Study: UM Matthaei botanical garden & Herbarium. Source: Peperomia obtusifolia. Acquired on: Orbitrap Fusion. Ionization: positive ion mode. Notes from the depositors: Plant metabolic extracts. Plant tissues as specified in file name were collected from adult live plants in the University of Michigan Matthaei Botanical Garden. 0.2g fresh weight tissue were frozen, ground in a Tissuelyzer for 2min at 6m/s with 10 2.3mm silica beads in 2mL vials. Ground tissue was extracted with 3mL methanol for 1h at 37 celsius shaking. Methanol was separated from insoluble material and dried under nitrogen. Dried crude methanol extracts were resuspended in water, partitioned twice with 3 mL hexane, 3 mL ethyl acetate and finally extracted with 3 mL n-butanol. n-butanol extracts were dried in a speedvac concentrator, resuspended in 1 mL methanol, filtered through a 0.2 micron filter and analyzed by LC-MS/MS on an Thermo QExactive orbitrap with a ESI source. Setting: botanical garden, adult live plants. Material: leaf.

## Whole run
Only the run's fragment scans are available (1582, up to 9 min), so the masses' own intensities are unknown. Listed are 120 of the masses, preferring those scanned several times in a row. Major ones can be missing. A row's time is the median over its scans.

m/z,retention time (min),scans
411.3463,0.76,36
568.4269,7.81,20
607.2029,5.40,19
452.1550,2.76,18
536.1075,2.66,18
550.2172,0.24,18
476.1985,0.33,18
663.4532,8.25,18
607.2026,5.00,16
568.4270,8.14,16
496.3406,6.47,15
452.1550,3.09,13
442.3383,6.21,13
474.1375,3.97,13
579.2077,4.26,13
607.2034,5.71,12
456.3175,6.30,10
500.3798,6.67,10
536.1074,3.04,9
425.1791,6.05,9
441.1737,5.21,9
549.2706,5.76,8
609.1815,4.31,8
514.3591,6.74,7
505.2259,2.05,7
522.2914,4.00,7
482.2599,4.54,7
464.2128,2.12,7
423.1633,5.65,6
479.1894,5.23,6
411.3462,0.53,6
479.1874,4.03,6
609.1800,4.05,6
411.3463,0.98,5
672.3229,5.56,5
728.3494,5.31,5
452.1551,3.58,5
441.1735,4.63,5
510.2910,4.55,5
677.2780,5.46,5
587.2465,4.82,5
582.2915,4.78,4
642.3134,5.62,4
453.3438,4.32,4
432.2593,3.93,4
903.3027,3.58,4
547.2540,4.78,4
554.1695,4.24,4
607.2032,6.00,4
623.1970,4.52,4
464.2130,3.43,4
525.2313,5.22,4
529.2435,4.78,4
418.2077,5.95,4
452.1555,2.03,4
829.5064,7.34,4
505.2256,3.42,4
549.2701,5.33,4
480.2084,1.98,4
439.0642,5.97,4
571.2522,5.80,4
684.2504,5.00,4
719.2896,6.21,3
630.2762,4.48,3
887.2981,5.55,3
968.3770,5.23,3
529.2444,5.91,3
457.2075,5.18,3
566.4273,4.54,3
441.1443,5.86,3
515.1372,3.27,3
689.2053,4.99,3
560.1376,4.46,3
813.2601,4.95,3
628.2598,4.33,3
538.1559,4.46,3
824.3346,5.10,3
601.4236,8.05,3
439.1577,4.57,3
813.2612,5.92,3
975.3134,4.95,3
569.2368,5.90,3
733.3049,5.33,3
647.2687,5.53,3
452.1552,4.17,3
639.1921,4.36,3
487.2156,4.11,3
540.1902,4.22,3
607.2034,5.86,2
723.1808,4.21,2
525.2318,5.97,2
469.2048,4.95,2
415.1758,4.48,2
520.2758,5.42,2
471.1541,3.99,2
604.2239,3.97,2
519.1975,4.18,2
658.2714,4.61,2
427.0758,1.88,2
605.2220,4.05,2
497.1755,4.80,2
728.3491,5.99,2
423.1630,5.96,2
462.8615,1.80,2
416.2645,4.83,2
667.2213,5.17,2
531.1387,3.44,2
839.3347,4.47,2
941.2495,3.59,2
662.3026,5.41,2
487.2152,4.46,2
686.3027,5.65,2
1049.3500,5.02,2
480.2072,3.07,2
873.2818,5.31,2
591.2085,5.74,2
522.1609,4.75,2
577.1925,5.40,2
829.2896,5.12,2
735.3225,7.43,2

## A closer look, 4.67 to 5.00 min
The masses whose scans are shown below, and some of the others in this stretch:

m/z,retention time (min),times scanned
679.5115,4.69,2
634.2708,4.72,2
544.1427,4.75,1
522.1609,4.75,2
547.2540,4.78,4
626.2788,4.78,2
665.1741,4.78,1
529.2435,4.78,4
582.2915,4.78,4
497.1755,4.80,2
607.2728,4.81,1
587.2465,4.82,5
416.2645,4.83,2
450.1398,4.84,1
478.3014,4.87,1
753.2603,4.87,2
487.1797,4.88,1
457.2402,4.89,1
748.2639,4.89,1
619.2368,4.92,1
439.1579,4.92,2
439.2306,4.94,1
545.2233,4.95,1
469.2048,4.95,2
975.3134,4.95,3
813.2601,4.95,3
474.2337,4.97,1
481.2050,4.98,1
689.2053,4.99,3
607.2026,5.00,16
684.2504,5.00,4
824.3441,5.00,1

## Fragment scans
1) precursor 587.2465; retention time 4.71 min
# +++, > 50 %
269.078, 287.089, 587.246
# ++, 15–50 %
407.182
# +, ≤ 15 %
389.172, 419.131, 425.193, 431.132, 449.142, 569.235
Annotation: Ion C29H40NaO11+, likely [M+Na]+ of C29H40O11; structure open.
Assigned peaks: 587.246: C29H40NaO11+ (precursor); 569.235: C29H38NaO10+ (loss of H2O); 449.142: C20H26NaO10+ (loss of C9H14O); 407.182: C23H28NaO5+ (loss of C6H12O6); 389.172: C23H26NaO4+ (loss of C6H14O7); 287.089: C14H16NaO5+; 269.078: C14H14NaO4+

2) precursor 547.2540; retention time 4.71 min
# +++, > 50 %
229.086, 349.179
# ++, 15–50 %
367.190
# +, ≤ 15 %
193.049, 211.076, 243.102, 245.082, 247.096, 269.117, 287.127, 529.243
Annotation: The ion is C29H39O10+.
Assigned peaks: 529.243: C29H37O9+ (loss of H2O); 367.190: C23H27O4+ (loss of C6H12O6); 349.179: C23H25O3+ (loss of C6H14O7); 287.127: C17H19O4+; 247.096: C14H15O4+; 229.086: C14H13O3+

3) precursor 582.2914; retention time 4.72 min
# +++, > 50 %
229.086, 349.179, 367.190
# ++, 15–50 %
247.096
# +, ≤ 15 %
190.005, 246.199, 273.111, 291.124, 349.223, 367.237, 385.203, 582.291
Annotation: Appears at about the same time as scan 1, and the two masses fit one molecule, C29H40O11, as [M+Na]+ there and [M+NH4]+ here. So this ion is probably C29H44NO11+.
Assigned peaks: 582.291: C29H44NO11+ (precursor); 385.203: C26H27NO2+•; 247.096: C14H15O4+; 229.086: C14H13O3+

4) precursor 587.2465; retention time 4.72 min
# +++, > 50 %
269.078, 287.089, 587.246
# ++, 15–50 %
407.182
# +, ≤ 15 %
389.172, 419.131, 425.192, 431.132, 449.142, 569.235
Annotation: Ion C29H40NaO11+, likely [M+Na]+ of C29H40O11; structure open.
Assigned peaks: 587.246: C29H40NaO11+ (precursor); 569.235: C29H38NaO10+ (loss of H2O); 407.182: C23H28NaO5+ (loss of C6H12O6); 389.172: C23H26NaO4+ (loss of C6H14O7); 287.089: C14H16NaO5+; 269.078: C14H14NaO4+

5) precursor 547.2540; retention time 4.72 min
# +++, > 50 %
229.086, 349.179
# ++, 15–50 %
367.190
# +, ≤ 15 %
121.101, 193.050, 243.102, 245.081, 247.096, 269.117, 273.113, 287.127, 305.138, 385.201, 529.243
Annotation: The ion is C29H39O10+.
Assigned peaks: 529.243: C29H37O9+ (loss of H2O); 367.190: C23H27O4+ (loss of C6H12O6); 349.179: C23H25O3+ (loss of C6H14O7); 287.127: C17H19O4+; 247.096: C14H15O4+; 229.086: C14H13O3+

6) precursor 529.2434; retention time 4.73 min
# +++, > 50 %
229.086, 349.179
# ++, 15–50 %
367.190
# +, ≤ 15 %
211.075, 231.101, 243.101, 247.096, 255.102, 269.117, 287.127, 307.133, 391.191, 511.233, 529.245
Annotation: The ion is C29H37O9+.
Assigned peaks: 529.245: C29H37O9+ (precursor); 511.233: C29H35O8+ (loss of H2O); 367.190: C23H27O4+ (loss of C6H10O5); 349.179: C23H25O3+ (loss of C6H12O6); 269.117: C17H17O3+; 247.096: C14H15O4+; 229.086: C14H13O3+

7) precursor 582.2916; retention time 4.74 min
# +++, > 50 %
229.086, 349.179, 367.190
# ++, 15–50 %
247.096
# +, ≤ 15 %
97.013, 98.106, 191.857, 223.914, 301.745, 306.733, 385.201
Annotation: Elutes with scan 1, and together they fit one molecule, C29H40O11, as [M+Na]+ there and [M+NH4]+ here. That would make the ion C29H44NO11+.
Assigned peaks: 385.201: C23H29O5+ (loss of C6H15NO6); 247.096: C14H15O4+; 229.086: C14H13O3+

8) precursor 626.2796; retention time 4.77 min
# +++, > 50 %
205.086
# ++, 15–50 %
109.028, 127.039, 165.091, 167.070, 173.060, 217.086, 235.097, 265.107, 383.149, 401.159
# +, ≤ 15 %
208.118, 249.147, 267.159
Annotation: Ion C30H44NO13+, likely [M+NH4]+ of C30H40O13; structure open.
Assigned peaks: 401.159: C22H25O7+; 267.159: C15H23O4+; 265.107: C14H17O5+; 235.097: C13H15O4+; 217.086: C13H13O3+; 208.118: C8H18NO5+; 205.086: C12H13O3+; 173.060: C11H9O2+; 167.070: C9H11O3+; 165.091: C10H13O2+; 127.039: C6H7O3+; 109.028: C6H5O2+

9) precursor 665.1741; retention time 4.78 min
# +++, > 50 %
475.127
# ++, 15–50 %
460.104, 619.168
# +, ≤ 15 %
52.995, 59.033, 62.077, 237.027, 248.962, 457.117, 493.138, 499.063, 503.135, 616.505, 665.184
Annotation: Tentative composition C30H33O17+. A better scan would help confirm this.

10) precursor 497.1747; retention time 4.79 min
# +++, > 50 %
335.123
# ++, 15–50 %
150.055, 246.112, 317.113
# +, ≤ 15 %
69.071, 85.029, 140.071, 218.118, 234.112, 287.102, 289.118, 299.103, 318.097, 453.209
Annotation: Ion C22H29N2O11+, likely [M+H]+ of C22H28N2O11; structure open.
Assigned peaks: 335.123: C16H19N2O6+ (loss of C6H10O5); 317.113: C16H17N2O5+ (loss of C6H12O6); 289.118: C15H17N2O4+; 287.102: C15H15N2O4+; 246.112: C14H16NO3+; 218.118: C13H16NO2+; 150.055: C8H8NO2+; 69.071: C5H9+

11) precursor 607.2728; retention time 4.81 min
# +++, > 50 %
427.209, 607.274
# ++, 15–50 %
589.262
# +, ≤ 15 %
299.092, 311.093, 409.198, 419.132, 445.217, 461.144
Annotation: Ion C29H44NaO12+, likely [M+Na]+ of C29H44O12; structure open.
Assigned peaks: 607.274: C29H44NaO12+ (precursor); 589.262: C29H42NaO11+ (loss of H2O); 461.144: C21H26NaO10+ (loss of C8H18O2); 445.217: C23H34NaO7+ (loss of C6H10O5); 427.209: C23H32NaO6+ (loss of C6H12O6); 409.198: C23H30NaO5+ (loss of C6H14O7); 299.092: C17H15O5+

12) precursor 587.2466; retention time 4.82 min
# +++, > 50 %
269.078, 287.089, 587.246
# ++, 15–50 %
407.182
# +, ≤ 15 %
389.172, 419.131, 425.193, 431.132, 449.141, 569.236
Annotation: Ion C29H40NaO11+, likely [M+Na]+ of C29H40O11; structure open.
Assigned peaks: 587.246: C29H40NaO11+ (precursor); 569.236: C29H38NaO10+ (loss of H2O); 449.141: C20H26NaO10+ (loss of C9H14O); 425.193: C23H30NaO6+ (loss of C6H10O5); 407.182: C23H28NaO5+ (loss of C6H12O6); 389.172: C23H26NaO4+ (loss of C6H14O7); 287.089: C14H16NaO5+; 269.078: C14H14NaO4+

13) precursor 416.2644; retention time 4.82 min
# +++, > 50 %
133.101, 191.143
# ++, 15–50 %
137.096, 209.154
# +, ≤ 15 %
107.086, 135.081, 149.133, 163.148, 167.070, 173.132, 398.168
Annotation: Ion C21H38NO7+, likely [M+NH4]+ of C21H34O7; structure open.
Assigned peaks: 209.154: C13H21O2+; 191.143: C13H19O+; 173.132: C13H17+; 149.133: C11H17+; 137.096: C9H13O+; 133.101: C10H13+

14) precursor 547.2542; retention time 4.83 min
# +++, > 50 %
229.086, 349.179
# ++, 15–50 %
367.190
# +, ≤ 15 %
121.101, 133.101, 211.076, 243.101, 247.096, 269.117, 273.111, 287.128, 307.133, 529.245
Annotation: The ion is C29H39O10+.
Assigned peaks: 367.190: C23H27O4+ (loss of C6H12O6); 349.179: C23H25O3+ (loss of C6H14O7); 287.128: C17H19O4+; 269.117: C17H17O3+; 247.096: C14H15O4+; 229.086: C14H13O3+

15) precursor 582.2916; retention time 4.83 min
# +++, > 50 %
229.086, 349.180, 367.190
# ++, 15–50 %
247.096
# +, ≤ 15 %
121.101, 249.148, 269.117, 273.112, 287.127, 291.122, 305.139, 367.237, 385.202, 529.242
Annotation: Comes out with scan 1, and the two masses fit one molecule, C29H40O11, as [M+Na]+ there and [M+NH4]+ here. That would make the ion C29H44NO11+.

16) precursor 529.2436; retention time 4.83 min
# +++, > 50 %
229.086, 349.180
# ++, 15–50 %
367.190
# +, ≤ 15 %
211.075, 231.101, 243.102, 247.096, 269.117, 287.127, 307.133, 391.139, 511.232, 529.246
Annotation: The ion is C29H37O9+.
Assigned peaks: 529.246: C29H37O9+ (precursor); 511.232: C29H35O8+ (loss of H2O); 367.190: C23H27O4+ (loss of C6H10O5); 349.180: C23H25O3+ (loss of C6H12O6); 269.117: C17H17O3+; 247.096: C14H15O4+; 229.086: C14H13O3+; 211.075: C14H11O2+

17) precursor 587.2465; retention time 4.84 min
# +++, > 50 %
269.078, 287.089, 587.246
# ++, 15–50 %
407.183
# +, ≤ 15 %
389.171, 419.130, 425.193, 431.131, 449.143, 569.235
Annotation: Ion C29H40NaO11+, likely [M+Na]+ of C29H40O11; structure open.
Assigned peaks: 587.246: C29H40NaO11+ (precursor); 569.235: C29H38NaO10+ (loss of H2O); 431.131: C20H24NaO9+ (loss of C9H16O2); 425.193: C23H30NaO6+ (loss of C6H10O5); 407.183: C23H28NaO5+ (loss of C6H12O6); 389.171: C23H26NaO4+ (loss of C6H14O7); 287.089: C14H16NaO5+; 269.078: C14H14NaO4+

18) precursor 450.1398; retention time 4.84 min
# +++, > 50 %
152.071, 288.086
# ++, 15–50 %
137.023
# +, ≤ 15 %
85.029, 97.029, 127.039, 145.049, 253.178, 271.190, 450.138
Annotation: The ion is C21H24NO10+.
Assigned peaks: 450.138: C21H24NO10+ (precursor); 288.086: C15H14NO5+ (loss of C6H10O5); 152.071: C8H10NO2+; 137.023: C7H5O3+; 127.039: C6H7O3+; 85.029: C4H5O2+

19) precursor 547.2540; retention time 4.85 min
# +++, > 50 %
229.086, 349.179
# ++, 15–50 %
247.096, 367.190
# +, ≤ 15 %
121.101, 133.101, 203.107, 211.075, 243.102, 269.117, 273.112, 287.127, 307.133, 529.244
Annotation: The ion is C29H39O10+.
Assigned peaks: 367.190: C23H27O4+ (loss of C6H12O6); 349.179: C23H25O3+ (loss of C6H14O7); 287.127: C17H19O4+; 269.117: C17H17O3+; 247.096: C14H15O4+; 229.086: C14H13O3+

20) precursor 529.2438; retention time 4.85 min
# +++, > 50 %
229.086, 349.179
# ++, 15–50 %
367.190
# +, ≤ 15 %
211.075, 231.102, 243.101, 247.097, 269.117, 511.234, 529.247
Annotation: The ion is C29H37O9+.
Assigned peaks: 529.247: C29H37O9+ (precursor); 367.190: C23H27O4+ (loss of C6H10O5); 349.179: C23H25O3+ (loss of C6H12O6); 269.117: C17H17O3+; 247.097: C14H15O4+; 229.086: C14H13O3+; 211.075: C14H11O2+

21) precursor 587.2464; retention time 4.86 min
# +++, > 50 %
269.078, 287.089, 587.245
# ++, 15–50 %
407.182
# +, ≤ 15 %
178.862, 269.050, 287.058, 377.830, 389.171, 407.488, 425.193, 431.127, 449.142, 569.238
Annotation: Ion C29H40NaO11+, likely [M+Na]+ of C29H40O11; structure open.
Assigned peaks: 587.245: C29H40NaO11+ (precursor); 569.238: C29H38NaO10+ (loss of H2O); 449.142: C20H26NaO10+ (loss of C9H14O); 425.193: C23H30NaO6+ (loss of C6H10O5); 407.182: C23H28NaO5+ (loss of C6H12O6); 389.171: C23H26NaO4+ (loss of C6H14O7); 287.089: C14H16NaO5+; 269.078: C14H14NaO4+; 269.050: C8H13O10+

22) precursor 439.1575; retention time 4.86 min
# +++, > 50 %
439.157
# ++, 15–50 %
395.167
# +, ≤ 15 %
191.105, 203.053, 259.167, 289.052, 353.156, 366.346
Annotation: Ion C19H28NaO10+, likely [M+Na]+ of C19H28O10; structure open.
Assigned peaks: 439.157: C19H28NaO10+ (precursor); 395.167: C18H28NaO8+ (loss of CO2); 353.156: C16H26NaO7+ (loss of C3H2O3); 289.052: C9H14NaO9+ (loss of C10H14O); 259.167: C15H24NaO2+ (loss of C4H4O8)

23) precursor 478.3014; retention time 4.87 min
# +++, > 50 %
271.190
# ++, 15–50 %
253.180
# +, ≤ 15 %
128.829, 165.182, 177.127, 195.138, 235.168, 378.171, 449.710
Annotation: Tentative composition C23H44NO9+. A better scan would help confirm this.
Assigned peaks: 271.190: C15H27O4+; 253.180: C15H25O3+; 235.168: C15H23O2+; 195.138: C12H19O2+

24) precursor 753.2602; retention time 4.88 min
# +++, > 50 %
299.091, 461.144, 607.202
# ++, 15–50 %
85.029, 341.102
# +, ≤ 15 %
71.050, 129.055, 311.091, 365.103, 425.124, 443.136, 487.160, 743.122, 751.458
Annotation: Ion C35H45O18+, likely [M+H]+ of C35H44O18; structure open.
Assigned peaks: 607.202: C29H35O14+ (loss of C6H10O4); 487.160: C25H27O10+; 461.144: C23H25O10+; 443.136: C23H23O9+; 365.103: C21H17O6+; 341.102: C19H17O6+; 311.091: C18H15O5+; 299.091: C17H15O5+; 129.055: C6H9O3+; 85.029: C4H5O2+; 71.050: C4H7O+

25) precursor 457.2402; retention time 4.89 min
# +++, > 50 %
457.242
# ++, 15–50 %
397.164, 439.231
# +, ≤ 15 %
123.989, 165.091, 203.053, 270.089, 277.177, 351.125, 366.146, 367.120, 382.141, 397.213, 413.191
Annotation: Neutral losses: H2O to 439.231, C6H12O6 to 277.177. Formula: undetermined. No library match.

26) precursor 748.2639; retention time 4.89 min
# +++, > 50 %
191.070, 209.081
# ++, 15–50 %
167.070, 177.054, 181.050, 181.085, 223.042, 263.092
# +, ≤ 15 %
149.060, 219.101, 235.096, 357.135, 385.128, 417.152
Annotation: Ranked ion formulas (unconfirmed): C36H46NO14S+, score 0.47; C32H46NO19+, score 0.21. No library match.

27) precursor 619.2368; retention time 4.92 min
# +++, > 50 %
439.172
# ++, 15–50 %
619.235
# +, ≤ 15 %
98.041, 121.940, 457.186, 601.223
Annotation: The ion is C29H40NaO13+.
Assigned peaks: 619.235: C29H40NaO13+ (precursor); 601.223: C29H38NaO12+ (loss of H2O); 457.186: C25H29O8+; 439.172: C23H28NaO7+ (loss of C6H12O6)

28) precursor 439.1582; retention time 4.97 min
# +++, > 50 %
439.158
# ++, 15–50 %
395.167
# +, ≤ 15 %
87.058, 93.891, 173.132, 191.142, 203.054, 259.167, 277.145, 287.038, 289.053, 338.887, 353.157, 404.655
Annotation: Ion C19H28NaO10+, likely [M+Na]+ of C19H28O10; structure open.
Assigned peaks: 439.158: C19H28NaO10+ (precursor); 395.167: C18H28NaO8+ (loss of CO2); 353.157: C16H26NaO7+ (loss of C3H2O3); 289.053: C9H14NaO9+ (loss of C10H14O); 287.038: C9H12NaO9+ (loss of C10H16O); 277.145: C16H21O4+ (loss of C3H7NaO6); 259.167: C15H24NaO2+ (loss of C4H4O8); 191.142: C13H19O+; 173.132: C13H17+

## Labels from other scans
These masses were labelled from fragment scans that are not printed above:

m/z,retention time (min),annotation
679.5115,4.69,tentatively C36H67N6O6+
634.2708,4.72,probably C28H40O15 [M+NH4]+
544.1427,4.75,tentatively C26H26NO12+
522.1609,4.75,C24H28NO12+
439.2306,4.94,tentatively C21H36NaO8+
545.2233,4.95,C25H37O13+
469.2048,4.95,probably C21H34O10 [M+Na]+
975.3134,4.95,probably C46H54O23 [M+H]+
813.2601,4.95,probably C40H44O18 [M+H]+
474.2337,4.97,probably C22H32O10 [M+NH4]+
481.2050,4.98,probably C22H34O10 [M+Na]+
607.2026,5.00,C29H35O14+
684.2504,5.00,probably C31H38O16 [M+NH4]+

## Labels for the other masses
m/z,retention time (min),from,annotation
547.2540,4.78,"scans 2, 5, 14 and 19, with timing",probably [M+H-H2O]+ of the molecule that gives 582.2915 (C29H40O11)
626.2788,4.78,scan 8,probably C30H40O13 [M+NH4]+
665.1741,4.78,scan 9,tentatively C30H33O17+
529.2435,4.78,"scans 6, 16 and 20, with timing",probably [M+H-2H2O]+ of the molecule that gives 582.2915 (C29H40O11)
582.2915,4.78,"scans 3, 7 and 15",probably C29H40O11 [M+NH4]+
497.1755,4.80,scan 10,probably C22H28N2O11 [M+H]+
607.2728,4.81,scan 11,probably C29H44O12 [M+Na]+
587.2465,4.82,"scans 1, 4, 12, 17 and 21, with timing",probably [M+Na]+ of the molecule that gives 582.2915 (C29H40O11)
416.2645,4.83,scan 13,probably C21H34O7 [M+NH4]+
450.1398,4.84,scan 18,C21H24NO10+
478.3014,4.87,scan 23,tentatively C23H44NO9+
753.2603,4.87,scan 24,probably C35H44O18 [M+H]+
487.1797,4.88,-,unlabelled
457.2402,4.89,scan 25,unlabelled
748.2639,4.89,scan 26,unlabelled
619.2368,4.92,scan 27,C29H40NaO13+
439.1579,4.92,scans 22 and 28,probably C19H28O10 [M+Na]+
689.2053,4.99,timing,probably [M+Na]+ of the molecule that gives 684.2504 (C31H38O16)
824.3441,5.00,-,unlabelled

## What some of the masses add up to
- At 4.78 min, 4 masses probably come from one molecule, C29H40O11: 582.2915 [M+NH4]+, 587.2465 [M+Na]+, 547.2540 [M+H-H2O]+ and 529.2435 [M+H-2H2O]+.
- At 5.00 min, 2 masses probably come from one molecule, C31H38O16: 684.2504 [M+NH4]+ and 689.2053 [M+Na]+.